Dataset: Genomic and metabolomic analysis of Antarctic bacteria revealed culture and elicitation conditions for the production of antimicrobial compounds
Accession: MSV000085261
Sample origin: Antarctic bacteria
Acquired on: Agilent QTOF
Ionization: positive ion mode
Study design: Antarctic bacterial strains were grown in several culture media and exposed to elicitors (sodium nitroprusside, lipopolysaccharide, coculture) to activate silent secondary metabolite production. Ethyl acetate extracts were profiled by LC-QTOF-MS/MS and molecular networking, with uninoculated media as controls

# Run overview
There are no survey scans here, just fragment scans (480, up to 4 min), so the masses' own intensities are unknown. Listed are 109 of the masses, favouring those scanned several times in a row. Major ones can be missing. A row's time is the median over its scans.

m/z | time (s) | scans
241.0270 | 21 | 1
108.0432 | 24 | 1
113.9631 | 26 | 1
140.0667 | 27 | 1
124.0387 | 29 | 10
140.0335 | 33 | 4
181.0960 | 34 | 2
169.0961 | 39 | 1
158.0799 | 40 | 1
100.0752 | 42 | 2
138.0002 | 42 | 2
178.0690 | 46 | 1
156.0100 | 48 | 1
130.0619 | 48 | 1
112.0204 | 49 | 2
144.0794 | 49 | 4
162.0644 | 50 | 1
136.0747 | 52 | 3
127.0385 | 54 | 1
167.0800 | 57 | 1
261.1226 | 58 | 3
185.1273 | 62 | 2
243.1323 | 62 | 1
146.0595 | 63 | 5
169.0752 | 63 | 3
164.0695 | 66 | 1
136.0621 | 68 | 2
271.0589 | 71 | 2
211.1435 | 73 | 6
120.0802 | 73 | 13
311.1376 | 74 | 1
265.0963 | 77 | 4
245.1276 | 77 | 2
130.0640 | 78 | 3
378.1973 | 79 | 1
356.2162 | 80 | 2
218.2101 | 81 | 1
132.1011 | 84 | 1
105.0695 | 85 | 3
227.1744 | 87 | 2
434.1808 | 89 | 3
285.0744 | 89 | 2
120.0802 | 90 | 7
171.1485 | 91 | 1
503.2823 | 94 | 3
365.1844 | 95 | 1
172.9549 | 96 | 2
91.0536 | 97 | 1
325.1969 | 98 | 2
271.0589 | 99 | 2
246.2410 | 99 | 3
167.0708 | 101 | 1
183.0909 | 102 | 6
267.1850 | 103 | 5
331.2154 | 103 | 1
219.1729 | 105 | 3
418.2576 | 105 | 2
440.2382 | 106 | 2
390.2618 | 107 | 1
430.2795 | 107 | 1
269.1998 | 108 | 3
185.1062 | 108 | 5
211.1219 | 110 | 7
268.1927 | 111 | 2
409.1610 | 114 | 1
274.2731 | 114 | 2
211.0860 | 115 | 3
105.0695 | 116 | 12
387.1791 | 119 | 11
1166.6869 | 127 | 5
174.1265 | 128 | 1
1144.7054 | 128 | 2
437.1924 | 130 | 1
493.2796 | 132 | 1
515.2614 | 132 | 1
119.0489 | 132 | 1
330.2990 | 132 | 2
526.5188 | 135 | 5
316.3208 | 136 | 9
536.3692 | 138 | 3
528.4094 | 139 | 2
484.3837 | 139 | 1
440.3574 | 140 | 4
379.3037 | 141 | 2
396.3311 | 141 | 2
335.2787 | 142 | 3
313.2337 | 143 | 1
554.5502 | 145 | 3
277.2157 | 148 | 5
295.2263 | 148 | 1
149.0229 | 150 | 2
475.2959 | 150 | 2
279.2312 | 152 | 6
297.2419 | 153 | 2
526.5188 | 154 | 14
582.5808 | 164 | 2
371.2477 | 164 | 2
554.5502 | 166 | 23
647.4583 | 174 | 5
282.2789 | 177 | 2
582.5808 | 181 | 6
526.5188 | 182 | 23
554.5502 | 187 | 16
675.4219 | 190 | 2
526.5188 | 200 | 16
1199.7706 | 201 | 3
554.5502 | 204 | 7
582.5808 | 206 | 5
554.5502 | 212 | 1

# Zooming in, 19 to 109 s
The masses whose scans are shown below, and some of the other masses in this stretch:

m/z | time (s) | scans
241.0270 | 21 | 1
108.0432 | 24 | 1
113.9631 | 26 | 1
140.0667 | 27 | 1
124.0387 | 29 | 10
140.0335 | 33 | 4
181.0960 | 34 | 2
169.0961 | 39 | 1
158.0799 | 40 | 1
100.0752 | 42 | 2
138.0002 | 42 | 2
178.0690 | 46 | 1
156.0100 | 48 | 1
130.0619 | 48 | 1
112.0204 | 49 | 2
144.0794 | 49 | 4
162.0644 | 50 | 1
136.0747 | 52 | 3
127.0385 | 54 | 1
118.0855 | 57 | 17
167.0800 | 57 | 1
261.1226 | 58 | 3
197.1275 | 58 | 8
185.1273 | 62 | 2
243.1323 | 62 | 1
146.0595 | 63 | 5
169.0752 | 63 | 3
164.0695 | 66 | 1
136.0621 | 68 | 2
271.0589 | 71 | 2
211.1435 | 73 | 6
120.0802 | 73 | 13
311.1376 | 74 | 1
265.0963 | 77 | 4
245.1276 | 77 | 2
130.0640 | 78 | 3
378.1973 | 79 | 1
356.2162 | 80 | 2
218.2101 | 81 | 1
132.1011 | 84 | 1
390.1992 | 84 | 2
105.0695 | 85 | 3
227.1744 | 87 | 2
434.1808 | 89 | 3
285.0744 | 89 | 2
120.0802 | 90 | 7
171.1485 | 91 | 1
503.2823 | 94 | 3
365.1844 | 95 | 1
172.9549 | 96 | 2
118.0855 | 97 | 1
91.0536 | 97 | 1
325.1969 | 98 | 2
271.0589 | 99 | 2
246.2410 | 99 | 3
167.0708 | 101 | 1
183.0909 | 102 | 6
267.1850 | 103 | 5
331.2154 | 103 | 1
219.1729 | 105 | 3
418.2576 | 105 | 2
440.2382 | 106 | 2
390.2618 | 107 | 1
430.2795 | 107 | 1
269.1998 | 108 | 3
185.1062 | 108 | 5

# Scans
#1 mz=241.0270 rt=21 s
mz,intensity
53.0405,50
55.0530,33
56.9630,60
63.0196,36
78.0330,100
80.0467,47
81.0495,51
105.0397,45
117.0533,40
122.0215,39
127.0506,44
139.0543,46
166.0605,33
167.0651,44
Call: By mass alone: 55.0530 C4H7+. No formula scored well. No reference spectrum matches.

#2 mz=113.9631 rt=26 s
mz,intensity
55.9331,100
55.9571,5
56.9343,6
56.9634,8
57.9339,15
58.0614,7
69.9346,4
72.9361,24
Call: Likely inorganic or metal-containing ion. Estimated probability 0.80.

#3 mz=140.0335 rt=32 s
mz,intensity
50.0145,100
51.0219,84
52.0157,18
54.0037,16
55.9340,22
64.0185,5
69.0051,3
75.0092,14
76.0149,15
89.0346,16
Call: Ion C6H6NO3+, likely [M+H]+ of C6H5NO3; structure open. Estimated probability 0.92. Likely class: Pyridines and derivatives.
Chance of each structure for C6H5NO3 [M+H]+: Picolinic acid N-oxide, O=C(O)c1cccc[n+]1[O-], p=0.12 | Isonicotinic acid N-oxide, O=C(O)c1cc[n+]([O-])cc1, p=0.05 | none of these, p=0.83
Annotated peaks: 64.0185: C4H2N+ (C2H4O3 lost) | 51.0219: C4H3+ (C2H3NO3 lost)

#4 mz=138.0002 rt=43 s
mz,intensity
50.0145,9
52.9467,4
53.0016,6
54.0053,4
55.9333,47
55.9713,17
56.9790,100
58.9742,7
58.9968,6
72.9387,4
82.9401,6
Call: Best ion formula, uncertain: C6H4NOS+. Estimated probability 0.78.
Chance of each structure: 2-ethynyl-1,3-thiazole-4-carbaldehyde, C#Cc1nc(C=O)cs1 as [M+H]+, p=0.12 | 2-ethenyl-1,3-thiazole-4-carboxylic acid, C=Cc1nc(C(=O)O)cs1 as [M+H-H2O]+, p=0.11 | none of these, p=0.77
Annotated peaks: 56.9790: C2HS+ (C4H3NO lost) | 53.0016: C3HO+ (C3H3NS lost)

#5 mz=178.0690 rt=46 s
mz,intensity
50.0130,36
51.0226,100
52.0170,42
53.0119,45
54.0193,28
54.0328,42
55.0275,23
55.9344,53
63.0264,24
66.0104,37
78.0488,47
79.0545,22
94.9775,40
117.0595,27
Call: By mass alone: 55.0275 C2H3N2+, 54.0328 C3H4N+, 53.0119 C2HN2+, 52.0170 C3H2N+. No formula scored well. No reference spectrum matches.

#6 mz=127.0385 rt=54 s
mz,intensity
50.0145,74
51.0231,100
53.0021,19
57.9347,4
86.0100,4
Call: Composition C6H7O3+; not identified further. Estimated probability 0.99.
Annotated peaks: 53.0021: C3HO+ (C3H6O2 lost) | 51.0231: C4H3+ (C2H4O3 lost)

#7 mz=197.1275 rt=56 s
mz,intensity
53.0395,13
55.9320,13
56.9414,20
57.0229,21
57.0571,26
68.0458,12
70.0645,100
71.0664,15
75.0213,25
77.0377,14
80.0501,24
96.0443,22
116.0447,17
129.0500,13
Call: Best ion formula, uncertain: C10H17N2O2+. Estimated probability 0.69.
Annotated peaks: 96.0443: C5H6NO+ | 80.0501: C5H6N+ | 77.0377: C6H5+ | 70.0645: C4H8N+ | 53.0395: C4H5+

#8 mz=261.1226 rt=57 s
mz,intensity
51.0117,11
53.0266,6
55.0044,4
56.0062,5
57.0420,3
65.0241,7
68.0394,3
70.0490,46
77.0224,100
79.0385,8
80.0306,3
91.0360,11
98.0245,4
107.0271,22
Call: Likely cyclo(tyrosyl-prolyl), O=C1NC(Cc2ccc(O)cc2)C(=O)N2CCCC12 or a close isomer (C14H16N2O3, [M+H]+). A better scan would help confirm this. Estimated probability 0.86.
Annotated peaks: 79.0385: C2H7O3+ | 77.0224: C2H5O3+ | 65.0241: CH5O3+

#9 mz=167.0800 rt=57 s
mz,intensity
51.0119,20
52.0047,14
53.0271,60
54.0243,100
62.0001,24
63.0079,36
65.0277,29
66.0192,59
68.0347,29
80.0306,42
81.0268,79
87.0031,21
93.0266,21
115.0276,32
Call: No formula scored well. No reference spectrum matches.

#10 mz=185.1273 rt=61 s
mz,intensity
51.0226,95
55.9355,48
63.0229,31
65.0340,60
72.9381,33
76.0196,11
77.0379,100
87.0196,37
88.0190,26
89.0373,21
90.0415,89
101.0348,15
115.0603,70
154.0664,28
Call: Ion C9H17N2O2+, likely [M+H]+ of C9H16N2O2; structure open. A better scan would help confirm this. Estimated probability 0.71.
Annotated peaks: 101.0348: C3H5N2O2+ (C6H12 lost) | 89.0373: C7H5+ | 87.0196: C2H3N2O2+ (C7H14 lost) | 77.0379: C6H5+ | 63.0229: C5H3+ | 51.0226: C4H3+

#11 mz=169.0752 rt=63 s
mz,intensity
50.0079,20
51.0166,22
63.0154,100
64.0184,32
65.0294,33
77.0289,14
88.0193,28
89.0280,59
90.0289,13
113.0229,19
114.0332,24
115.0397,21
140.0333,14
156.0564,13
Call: Composition C11H9N2+; not identified further. A better scan would help confirm this. Much of the strong signal is not assigned to this ion.

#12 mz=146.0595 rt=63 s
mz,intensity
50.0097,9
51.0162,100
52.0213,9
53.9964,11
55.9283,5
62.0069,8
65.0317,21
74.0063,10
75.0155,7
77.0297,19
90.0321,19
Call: Composition C9H8NO+; not identified further. Much of the strong signal is not assigned to this ion.

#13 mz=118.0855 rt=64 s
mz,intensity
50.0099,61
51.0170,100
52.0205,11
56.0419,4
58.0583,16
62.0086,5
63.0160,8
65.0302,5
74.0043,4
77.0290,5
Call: Composition C5H12NO2+; not identified further. A better scan would help confirm this. Much of the strong signal is not assigned to this ion.

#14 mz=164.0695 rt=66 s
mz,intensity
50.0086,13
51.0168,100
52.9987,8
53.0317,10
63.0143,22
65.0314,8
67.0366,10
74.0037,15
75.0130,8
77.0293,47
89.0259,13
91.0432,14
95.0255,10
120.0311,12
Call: Best ion formula, uncertain: C9H10NO2+. A better scan would help confirm this. Much of the strong signal is not assigned to this ion.

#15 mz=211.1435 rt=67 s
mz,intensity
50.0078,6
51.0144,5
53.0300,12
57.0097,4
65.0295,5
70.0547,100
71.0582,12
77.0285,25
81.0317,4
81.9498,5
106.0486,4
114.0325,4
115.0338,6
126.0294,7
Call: Best ion formula, uncertain: C11H19N2O2+. A better scan would help confirm this. Much of the strong signal is not assigned to this ion.

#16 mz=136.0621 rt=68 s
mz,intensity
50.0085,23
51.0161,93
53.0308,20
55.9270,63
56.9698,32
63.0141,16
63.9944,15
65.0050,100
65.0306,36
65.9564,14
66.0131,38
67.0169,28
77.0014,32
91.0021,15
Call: Best ion formula, uncertain: C5H6N5+. A better scan would help confirm this. Much of the strong signal is not assigned to this ion.

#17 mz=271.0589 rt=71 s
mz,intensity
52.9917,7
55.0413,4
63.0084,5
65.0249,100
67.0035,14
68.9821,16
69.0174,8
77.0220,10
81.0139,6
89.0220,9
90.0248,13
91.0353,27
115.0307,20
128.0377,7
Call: Best ion formula, uncertain: C15H11O5+. A better scan would help confirm this. Much of the strong signal is not assigned to this ion.

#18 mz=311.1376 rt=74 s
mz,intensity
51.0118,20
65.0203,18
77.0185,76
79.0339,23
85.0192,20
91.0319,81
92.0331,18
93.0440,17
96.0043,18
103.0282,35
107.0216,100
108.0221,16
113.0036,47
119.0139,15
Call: Composition C18H19N2O3+; not identified further. A better scan would help confirm this. Much of the strong signal is not assigned to this ion.

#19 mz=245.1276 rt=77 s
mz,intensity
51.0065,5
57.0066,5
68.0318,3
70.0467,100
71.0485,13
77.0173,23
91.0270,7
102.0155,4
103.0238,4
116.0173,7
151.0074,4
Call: Best ion formula, uncertain: C14H17N2O2+. A better scan would help confirm this. Much of the strong signal is not assigned to this ion.

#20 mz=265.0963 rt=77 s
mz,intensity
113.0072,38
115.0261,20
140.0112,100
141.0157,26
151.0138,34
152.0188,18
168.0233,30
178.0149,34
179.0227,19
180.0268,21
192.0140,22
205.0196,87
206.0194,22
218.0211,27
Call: Best ion formula, uncertain: C16H13N2O2+. A better scan would help confirm this. Much of the strong signal is not assigned to this ion.

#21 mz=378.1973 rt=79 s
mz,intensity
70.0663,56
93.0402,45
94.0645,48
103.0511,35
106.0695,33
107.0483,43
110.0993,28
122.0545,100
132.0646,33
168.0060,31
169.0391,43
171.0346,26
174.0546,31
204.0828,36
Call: By mass alone: 132.0646 C5H10NO3+, 70.0663 C4H8N+. Possible markers: 70.0663 (proline immonium). No formula scored well. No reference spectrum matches.

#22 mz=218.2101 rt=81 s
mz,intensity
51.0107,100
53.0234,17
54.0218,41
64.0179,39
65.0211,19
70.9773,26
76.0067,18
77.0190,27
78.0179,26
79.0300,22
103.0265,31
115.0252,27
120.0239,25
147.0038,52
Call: Best ion formula, uncertain: C12H28NO2+. Much of the strong signal is not assigned to this ion.

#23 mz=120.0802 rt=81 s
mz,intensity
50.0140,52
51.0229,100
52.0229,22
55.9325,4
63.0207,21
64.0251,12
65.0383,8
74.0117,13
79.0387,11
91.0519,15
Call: Composition C8H10N+; not identified further. A better scan would help confirm this. Estimated probability 0.95.
Annotated peaks: 65.0383: C5H5+ (C3H5N lost) | 51.0229: C4H3+ (C4H7N lost)

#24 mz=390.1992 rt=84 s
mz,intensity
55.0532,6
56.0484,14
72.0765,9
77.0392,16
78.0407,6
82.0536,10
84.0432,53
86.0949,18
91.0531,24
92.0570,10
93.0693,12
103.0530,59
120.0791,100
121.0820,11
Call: Best ion formula, uncertain: C20H28N3O5+. Estimated probability 0.51.
Annotated peaks: 120.0791: C8H10N+ | 103.0530: C8H7+ | 93.0693: C7H9+ | 91.0531: C7H7+ | 86.0949: C5H12N+ | 84.0432: C4H6NO+ | 77.0392: C6H5+ | 56.0484: C3H6N+ | 55.0532: C4H7+

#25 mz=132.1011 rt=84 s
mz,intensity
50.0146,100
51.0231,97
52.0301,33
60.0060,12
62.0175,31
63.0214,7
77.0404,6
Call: Composition C6H14NO2+; not identified further. A better scan would help confirm this. Estimated probability 0.95.
Annotated peaks: 51.0231: C4H3+

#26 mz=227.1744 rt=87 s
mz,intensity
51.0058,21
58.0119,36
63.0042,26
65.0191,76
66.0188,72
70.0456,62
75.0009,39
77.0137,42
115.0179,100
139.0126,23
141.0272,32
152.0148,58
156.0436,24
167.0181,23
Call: Best ion formula, uncertain: C12H23N2O2+. A better scan would help confirm this. Much of the strong signal is not assigned to this ion.

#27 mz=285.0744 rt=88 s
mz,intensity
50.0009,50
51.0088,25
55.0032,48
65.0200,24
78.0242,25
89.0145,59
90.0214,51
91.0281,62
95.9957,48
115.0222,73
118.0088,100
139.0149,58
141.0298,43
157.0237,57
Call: Composition C16H13O5+; not identified further. A better scan would help confirm this. Much of the strong signal is not assigned to this ion.

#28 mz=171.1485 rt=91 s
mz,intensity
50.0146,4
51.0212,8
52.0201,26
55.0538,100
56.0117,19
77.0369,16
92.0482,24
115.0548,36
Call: Best ion formula, uncertain: C9H19N2O+. Estimated probability 0.51.
Annotated peaks: 92.0482: C6H6N+ | 77.0369: C6H5+ | 56.0117: C2H2NO+ | 55.0538: C4H7+ | 51.0212: C4H3+

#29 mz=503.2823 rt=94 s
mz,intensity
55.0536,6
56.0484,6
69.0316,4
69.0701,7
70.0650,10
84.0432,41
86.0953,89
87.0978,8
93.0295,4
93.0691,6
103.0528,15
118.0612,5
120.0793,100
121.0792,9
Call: By mass alone: 86.0953 C5H12N+, 70.0650 C4H8N+, 69.0701 C5H9+, 56.0484 C3H6N+, 55.0536 C4H7+. Possible markers: 86.0953 (leucine or isoleucine immonium). No formula scored well. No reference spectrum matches.

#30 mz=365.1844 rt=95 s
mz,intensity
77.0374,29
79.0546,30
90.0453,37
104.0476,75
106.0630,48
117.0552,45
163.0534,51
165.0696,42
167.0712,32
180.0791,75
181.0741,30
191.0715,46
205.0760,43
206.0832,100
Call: Best ion formula, uncertain: C22H25N2O3+. Estimated probability 0.86.
Chance of each structure for C22H24N2O3 [M+H]+: tribuzone, CC(C)(C)C(=O)CCC1C(=O)N(c2ccccc2)N(c2ccccc2)C1=O, p=0.25 | CCOC1C(C(=O)OC(C#N)c2cccc(Nc3ccccc3)c2)C1(C)C, p=0.09 | COC1(C)C(C(=O)OC(C#N)c2cccc(Nc3ccccc3)c2)C1(C)C, p=0.05 | none of these, p=0.61
Annotated peaks: 205.0760: C14H9N2+ | 181.0741: C12H9N2+ | 180.0791: C13H10N+ | 167.0712: C9H11O3+ | 165.0696: C13H9+ | 163.0534: C13H7+ | 117.0552: C5H9O3+ | 104.0476: C7H6N+ | 79.0546: C6H7+ | 77.0374: C6H5+

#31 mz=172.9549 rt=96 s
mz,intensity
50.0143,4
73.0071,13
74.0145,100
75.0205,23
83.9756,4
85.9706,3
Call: Ranked ion formulas (unconfirmed): C7H3Cl2O+, score 0.93. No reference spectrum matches.

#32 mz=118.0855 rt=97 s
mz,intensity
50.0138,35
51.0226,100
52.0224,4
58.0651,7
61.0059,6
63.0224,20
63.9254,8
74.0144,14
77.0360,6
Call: Best ion formula, uncertain: C5H12NO2+. Estimated probability 0.67.
Annotated peaks: 58.0651: C3H8N+ (C2H4O2 lost) | 51.0226: C4H3+

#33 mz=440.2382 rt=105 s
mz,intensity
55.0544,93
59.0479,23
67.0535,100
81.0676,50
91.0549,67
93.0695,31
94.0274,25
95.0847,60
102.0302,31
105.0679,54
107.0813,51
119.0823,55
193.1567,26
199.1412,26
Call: By mass alone: 59.0479 C3H7O+, 55.0544 C4H7+. No formula scored well. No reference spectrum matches.

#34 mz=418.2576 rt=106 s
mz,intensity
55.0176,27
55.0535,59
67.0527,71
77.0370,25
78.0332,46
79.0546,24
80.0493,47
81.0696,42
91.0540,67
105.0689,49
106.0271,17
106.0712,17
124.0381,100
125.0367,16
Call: By mass alone: 80.0493 C5H6N+, 79.0546 C6H7+, 55.0535 C4H7+, 55.0176 C3H3O+. No formula scored well. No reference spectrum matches.

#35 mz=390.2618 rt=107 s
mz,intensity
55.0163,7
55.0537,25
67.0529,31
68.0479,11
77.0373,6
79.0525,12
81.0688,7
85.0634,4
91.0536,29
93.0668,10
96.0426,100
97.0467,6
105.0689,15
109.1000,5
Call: Best ion formula, uncertain: C23H36NO4+. Estimated probability 0.62.
Annotated peaks: 109.1000: C8H13+ | 105.0689: C8H9+ | 96.0426: C5H6NO+ | 91.0536: C7H7+ | 85.0634: C5H9O+ | 81.0688: C6H9+ | 79.0525: C6H7+ | 77.0373: C6H5+ | 68.0479: C4H6N+ | 67.0529: C5H7+ | 55.0537: C4H7+ | 55.0163: C3H3O+

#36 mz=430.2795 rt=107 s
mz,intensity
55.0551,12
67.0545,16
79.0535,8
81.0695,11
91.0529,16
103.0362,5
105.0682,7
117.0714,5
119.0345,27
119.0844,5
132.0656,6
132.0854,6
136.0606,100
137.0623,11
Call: By mass alone: 67.0545 C5H7+, 55.0551 C4H7+. No formula scored well. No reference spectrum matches.

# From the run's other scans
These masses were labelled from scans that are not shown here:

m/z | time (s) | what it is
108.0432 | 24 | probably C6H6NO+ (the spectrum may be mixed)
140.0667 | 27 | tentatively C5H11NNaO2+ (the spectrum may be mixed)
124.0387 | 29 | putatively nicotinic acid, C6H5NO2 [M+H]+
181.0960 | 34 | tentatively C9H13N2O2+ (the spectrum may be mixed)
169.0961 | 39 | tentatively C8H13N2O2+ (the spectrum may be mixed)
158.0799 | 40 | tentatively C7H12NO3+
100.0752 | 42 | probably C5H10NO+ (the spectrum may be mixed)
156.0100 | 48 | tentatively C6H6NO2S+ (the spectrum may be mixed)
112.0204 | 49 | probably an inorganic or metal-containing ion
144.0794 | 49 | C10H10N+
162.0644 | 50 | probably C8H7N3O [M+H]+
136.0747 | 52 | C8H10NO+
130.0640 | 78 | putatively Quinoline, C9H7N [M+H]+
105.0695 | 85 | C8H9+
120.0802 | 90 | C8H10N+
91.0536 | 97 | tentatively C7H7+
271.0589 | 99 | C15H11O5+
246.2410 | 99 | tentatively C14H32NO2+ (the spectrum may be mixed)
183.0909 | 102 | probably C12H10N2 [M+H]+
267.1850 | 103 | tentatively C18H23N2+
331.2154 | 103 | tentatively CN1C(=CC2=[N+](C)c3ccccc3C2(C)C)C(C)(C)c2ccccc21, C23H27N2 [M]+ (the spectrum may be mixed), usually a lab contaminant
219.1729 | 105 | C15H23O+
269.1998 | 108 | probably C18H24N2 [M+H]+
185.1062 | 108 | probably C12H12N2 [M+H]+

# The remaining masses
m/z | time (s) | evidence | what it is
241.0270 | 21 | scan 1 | not assigned
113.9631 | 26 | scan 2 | probably an inorganic or metal-containing ion
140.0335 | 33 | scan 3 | probably C6H5NO3 [M+H]+
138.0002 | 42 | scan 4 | tentatively C6H4NOS+
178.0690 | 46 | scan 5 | not assigned
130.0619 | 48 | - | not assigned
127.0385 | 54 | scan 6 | C6H7O3+
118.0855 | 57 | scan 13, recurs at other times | probably C5H12NO2+ (the spectrum may be mixed) (perhaps background, or a peak's tail)
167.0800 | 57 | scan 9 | not assigned
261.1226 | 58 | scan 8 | likely cyclo(tyrosyl-prolyl) or an isomer, C14H16N2O3 [M+H]+
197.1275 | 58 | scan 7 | tentatively C10H17N2O2+
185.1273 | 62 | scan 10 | probably C9H16N2O2 [M+H]+
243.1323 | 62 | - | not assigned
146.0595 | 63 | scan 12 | probably C9H8NO+ (the spectrum may be mixed)
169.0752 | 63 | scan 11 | probably C11H9N2+ (the spectrum may be mixed)
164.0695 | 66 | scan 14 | tentatively C9H10NO2+ (the spectrum may be mixed)
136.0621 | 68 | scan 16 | tentatively C5H6N5+ (the spectrum may be mixed)
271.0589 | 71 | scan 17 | tentatively C15H11O5+ (the spectrum may be mixed)
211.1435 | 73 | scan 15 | tentatively C11H19N2O2+ (the spectrum may be mixed)
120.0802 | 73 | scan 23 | probably C8H10N+
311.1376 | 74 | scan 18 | probably C18H19N2O3+ (the spectrum may be mixed)
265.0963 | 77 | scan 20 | tentatively C16H13N2O2+ (the spectrum may be mixed)
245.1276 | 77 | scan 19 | tentatively C14H17N2O2+ (the spectrum may be mixed)
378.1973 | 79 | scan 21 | not assigned
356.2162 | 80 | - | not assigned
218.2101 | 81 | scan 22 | tentatively C12H28NO2+ (the spectrum may be mixed)
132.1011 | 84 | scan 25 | probably C6H14NO2+
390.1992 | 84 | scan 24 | tentatively C20H28N3O5+
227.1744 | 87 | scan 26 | tentatively C12H23N2O2+ (the spectrum may be mixed)
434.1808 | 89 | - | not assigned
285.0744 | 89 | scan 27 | probably C16H13O5+ (the spectrum may be mixed)
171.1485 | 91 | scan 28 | tentatively C9H19N2O+
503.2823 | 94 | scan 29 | not assigned
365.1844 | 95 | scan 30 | tentatively C22H25N2O3+
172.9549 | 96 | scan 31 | not assigned
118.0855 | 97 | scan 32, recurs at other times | tentatively C5H12NO2+ (perhaps background, or a peak's tail)
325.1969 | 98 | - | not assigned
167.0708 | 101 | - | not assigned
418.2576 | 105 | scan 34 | not assigned
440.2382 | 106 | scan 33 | not assigned
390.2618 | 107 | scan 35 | tentatively C23H36NO4+
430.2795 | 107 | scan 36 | not assigned